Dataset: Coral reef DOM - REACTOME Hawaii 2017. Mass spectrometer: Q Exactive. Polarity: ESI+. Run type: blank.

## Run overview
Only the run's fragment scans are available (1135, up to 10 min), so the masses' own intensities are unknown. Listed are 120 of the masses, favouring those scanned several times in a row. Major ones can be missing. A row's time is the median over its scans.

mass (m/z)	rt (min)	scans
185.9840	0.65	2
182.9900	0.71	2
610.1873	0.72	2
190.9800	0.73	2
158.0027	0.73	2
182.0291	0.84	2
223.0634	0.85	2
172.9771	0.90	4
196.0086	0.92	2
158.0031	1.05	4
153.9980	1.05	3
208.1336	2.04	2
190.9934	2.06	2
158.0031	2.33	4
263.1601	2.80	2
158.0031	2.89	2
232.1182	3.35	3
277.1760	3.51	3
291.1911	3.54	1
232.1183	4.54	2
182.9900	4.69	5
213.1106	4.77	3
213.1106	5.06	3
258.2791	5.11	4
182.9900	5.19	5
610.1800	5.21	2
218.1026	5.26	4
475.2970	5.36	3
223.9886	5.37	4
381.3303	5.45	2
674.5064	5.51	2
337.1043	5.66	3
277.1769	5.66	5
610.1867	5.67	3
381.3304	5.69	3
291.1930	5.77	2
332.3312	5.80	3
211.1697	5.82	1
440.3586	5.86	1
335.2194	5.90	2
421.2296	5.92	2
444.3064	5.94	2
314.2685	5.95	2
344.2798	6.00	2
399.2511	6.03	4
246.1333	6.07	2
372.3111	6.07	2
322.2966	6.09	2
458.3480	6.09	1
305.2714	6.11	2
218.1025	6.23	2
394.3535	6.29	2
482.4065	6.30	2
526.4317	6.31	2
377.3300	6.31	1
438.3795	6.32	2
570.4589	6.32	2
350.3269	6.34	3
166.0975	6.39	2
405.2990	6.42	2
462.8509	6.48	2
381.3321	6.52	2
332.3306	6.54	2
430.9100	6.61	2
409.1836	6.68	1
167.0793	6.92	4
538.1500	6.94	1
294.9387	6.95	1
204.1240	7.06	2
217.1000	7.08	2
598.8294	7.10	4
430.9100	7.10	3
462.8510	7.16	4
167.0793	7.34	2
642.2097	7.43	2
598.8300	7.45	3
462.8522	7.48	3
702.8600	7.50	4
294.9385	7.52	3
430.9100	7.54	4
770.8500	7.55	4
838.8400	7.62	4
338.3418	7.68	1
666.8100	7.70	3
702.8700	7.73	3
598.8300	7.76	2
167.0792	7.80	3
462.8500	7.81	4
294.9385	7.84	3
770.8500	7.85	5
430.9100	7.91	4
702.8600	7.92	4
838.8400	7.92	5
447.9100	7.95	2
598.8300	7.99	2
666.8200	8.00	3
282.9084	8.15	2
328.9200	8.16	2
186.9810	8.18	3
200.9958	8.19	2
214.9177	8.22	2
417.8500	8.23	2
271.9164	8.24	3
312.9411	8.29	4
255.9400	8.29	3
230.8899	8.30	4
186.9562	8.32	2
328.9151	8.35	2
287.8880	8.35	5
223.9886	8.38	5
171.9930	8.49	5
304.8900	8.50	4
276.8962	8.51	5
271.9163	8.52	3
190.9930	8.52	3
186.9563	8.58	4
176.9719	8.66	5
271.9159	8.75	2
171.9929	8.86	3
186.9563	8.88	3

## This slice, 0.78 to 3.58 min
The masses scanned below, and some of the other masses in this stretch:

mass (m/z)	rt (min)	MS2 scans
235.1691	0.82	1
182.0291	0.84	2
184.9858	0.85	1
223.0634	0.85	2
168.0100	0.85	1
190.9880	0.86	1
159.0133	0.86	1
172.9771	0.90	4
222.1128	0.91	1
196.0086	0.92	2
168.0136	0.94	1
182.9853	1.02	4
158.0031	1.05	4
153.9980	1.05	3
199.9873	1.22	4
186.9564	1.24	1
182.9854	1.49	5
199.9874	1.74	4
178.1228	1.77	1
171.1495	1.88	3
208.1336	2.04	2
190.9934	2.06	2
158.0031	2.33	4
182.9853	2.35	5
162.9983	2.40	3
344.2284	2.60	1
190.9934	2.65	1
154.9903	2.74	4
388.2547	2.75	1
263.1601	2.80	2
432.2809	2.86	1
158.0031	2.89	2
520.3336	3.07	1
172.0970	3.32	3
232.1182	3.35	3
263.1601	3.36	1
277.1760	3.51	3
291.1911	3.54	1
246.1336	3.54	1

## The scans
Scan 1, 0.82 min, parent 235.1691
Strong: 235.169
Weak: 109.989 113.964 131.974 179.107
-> Ion formula probably C15H23O2+.

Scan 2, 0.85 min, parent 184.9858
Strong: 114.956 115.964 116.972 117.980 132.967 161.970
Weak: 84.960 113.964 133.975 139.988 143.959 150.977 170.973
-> Reads as inorganic or metal-containing ion.

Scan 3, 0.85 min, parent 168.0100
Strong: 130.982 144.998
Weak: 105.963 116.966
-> Reads as inorganic or metal-containing ion.

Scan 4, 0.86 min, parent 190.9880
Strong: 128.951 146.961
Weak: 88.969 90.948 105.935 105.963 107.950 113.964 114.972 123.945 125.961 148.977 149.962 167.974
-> Reads as inorganic or metal-containing ion.

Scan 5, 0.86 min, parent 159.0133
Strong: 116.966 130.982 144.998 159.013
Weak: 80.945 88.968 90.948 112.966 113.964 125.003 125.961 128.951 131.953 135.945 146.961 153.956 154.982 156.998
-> Reads as inorganic or metal-containing ion.

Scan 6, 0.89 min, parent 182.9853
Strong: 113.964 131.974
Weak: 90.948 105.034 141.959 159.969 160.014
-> Reads as inorganic or metal-containing ion.

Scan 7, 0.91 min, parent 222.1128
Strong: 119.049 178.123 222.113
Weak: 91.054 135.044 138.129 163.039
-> Ion formula C12H16NO3+; adduct and structure open.
Assigned peaks: m/z 91.054 C7H7+; m/z 119.049 C8H7O+; m/z 135.044 C8H7O2+ loss of C4H9NO; m/z 163.039 C9H7O3+ loss of C3H9N; m/z 178.123 C11H16NO+ loss of CO2; m/z 222.113 precursor

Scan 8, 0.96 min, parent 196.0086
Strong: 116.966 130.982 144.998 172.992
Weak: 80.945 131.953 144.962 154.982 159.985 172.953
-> Reads as inorganic or metal-containing ion.

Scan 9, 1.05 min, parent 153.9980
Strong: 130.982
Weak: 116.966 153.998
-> Reads as inorganic or metal-containing ion.

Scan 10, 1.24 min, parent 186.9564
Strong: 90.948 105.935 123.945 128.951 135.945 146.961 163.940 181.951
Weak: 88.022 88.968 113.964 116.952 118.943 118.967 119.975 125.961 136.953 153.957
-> Reads as inorganic or metal-containing ion.

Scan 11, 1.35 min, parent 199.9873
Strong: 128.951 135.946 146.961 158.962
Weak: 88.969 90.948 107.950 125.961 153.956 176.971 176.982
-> Reads as inorganic or metal-containing ion.

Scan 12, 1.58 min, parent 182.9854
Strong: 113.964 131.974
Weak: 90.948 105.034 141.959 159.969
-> Reads as inorganic or metal-containing ion.

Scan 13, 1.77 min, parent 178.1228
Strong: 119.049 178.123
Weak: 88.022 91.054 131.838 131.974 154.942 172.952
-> Ion formula C11H16NO+; adduct and structure open.
Assigned peaks: m/z 91.054 C7H7+ loss of C4H9NO; m/z 119.049 C8H7O+ loss of C3H9N; m/z 178.123 precursor

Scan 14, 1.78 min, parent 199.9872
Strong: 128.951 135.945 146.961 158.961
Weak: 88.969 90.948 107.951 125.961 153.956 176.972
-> Reads as inorganic or metal-containing ion.

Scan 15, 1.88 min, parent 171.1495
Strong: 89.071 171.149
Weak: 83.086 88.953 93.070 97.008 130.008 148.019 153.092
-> Likely formula C9H18N2O ([M+H]+, ion C9H19N2O+).
Assigned peaks: m/z 83.086 C6H11+ loss of C3H8N2O; m/z 89.071 C3H9N2O+ loss of C6H10; m/z 93.070 C7H9+; m/z 171.149 precursor
Candidates for C9H18N2O [M+H]+, with the chance of each: 2-amino-N-cyclohexylpropanamide, CC(N)C(=O)NC1CCCCC1, p=0.08; 2-(methylamino)-N-(1-methylcyclopentyl)acetamide, CNCC(=O)NC1(C)CCCC1, p=0.04; 1-Cyclohexyl-3-ethylurea, CCNC(=O)NC1CCCCC1, p=0.04; none of these, p=0.84

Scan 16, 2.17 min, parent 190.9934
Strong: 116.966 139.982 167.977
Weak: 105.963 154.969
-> Reads as inorganic or metal-containing ion.

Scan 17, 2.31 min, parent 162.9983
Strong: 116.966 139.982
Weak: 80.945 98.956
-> Reads as inorganic or metal-containing ion.

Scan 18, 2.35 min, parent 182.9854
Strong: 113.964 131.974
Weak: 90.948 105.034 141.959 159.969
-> Reads as inorganic or metal-containing ion.

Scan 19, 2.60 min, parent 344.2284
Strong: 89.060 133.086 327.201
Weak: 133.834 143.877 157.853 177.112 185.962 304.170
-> [M+NH4]+ of C14H30O8: heptaethylene glycol, OCCOCCOCCOCCOCCOCCOCCO. Likely class: Organooxygen compounds.
Assigned peaks: m/z 89.060 C4H9O2+ from *CCOCCO; m/z 133.086 C6H13O3+ from *CCOCCOCCO; m/z 177.112 C8H17O4+ from *CCOCCOCCOCCO; m/z 327.201 C14H31O8+ loss of NH3
Candidates for C14H30O8 [M+NH4]+, with the chance of each: heptaethylene glycol, OCCOCCOCCOCCOCCOCCOCCO, p=0.95; none of these, p=0.05

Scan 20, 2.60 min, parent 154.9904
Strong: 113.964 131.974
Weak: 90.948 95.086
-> Probably not a sample metabolite as such: iron adduct ion, FeC4H7N2O+.

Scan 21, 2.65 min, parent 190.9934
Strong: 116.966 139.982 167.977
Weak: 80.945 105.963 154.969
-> Reads as inorganic or metal-containing ion.

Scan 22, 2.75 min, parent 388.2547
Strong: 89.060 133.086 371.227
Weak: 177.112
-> [M+NH4]+ of C16H34O9: Octaethylene glycol, OCCOCCOCCOCCOCCOCCOCCOCCO. Likely class: Organooxygen compounds.
Assigned peaks: m/z 89.060 C4H9O2+ from *CCOCCO; m/z 133.086 C6H13O3+ from *CCOCCOCCO; m/z 177.112 C8H17O4+ from *CCOCCOCCOCCO; m/z 371.227 C16H35O9+ loss of NH3
Candidates for C16H34O9 [M+NH4]+, with the chance of each: Octaethylene glycol, OCCOCCOCCOCCOCCOCCOCCOCCO, p=0.91; none of these, p=0.09

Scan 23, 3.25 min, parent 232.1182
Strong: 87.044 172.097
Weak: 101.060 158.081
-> Likely formula C10H17NO5 ([M+H]+, ion C10H18NO5+). Likely class: Carboxylic acids and derivatives.
Assigned peaks: m/z 87.044 C4H7O2+; m/z 101.060 C5H9O2+; m/z 158.081 C7H12NO3+ loss of C3H6O2; m/z 172.097 C8H14NO3+ loss of C2H4O2
Candidates for C10H17NO5 [M+H]+, with the chance of each: 2-[acetyl(2-acetyloxyethyl)amino]ethyl acetate, CC(=O)OCCN(CCOC(C)=O)C(C)=O, p=0.32; none of these, p=0.68

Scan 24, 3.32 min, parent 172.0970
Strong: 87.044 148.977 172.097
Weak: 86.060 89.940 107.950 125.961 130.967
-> Ion formula C8H14NO3+; adduct and structure open. Possibly formed in the source.
Assigned peaks: m/z 86.060 C4H8NO+ loss of C4H6O2; m/z 87.044 C4H7O2+ loss of C4H7NO; m/z 172.097 precursor

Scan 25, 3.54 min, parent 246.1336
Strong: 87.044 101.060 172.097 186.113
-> Likely formula C11H19NO5 ([M+H]+, ion C11H20NO5+). Likely class: Carboxylic acids and derivatives.
Assigned peaks: m/z 87.044 C4H7O2+; m/z 101.060 C5H9O2+; m/z 172.097 C8H14NO3+ loss of C3H6O2; m/z 186.113 C9H16NO3+ loss of C2H4O2
Candidates for C11H19NO5 [M+H]+, with the chance of each: CCC(=O)OCCN(CCOC(C)=O)C(C)=O (in silico), p=0.14; CCC(=O)N(CCOC(C)=O)CCOC(C)=O (in silico), p=0.05; none of these, p=0.81

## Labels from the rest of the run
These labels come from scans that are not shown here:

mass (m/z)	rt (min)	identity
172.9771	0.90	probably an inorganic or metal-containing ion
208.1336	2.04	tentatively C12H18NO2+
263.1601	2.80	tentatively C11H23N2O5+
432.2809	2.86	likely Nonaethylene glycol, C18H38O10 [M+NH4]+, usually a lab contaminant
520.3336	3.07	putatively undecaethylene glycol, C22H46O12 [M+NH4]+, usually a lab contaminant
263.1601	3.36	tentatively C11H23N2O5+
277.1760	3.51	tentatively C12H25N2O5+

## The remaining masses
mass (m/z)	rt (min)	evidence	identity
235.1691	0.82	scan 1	tentatively C15H23O2+
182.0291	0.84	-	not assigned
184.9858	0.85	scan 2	probably an inorganic or metal-containing ion
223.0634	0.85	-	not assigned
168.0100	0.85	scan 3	probably an inorganic or metal-containing ion
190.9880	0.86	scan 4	probably an inorganic or metal-containing ion
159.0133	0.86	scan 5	probably an inorganic or metal-containing ion
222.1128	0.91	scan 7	C12H16NO3+
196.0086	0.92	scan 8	probably an inorganic or metal-containing ion
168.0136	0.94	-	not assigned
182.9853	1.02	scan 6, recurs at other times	probably an inorganic or metal-containing ion (perhaps background, or a peak's tail)
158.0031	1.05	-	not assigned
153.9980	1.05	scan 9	probably an inorganic or metal-containing ion
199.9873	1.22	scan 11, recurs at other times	probably an inorganic or metal-containing ion (perhaps background, or a peak's tail)
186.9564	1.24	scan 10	probably an inorganic or metal-containing ion
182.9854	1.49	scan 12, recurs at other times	probably an inorganic or metal-containing ion (perhaps background, or a peak's tail)
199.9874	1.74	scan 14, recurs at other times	probably an inorganic or metal-containing ion (perhaps background, or a peak's tail)
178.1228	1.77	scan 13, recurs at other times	C11H16NO+ (perhaps background, or a peak's tail)
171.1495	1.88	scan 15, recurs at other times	probably C9H18N2O [M+H]+ (perhaps background, or a peak's tail)
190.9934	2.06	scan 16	probably an inorganic or metal-containing ion
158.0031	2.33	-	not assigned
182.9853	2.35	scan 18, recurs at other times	probably an inorganic or metal-containing ion (perhaps background, or a peak's tail)
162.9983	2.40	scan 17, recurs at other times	probably an inorganic or metal-containing ion (perhaps background, or a peak's tail)
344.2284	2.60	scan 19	heptaethylene glycol, C14H30O8 [M+NH4]+, usually a lab contaminant
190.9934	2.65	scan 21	probably an inorganic or metal-containing ion
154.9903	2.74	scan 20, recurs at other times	probably an iron adduct ion (perhaps background, or a peak's tail)
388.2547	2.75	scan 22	Octaethylene glycol, C16H34O9 [M+NH4]+, usually a lab contaminant
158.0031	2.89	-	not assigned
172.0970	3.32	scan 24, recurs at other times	probably C8H14NO3+ (perhaps background, or a peak's tail)
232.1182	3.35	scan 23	probably C10H17NO5 [M+H]+
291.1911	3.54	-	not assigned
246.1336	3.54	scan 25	probably C11H19NO5 [M+H]+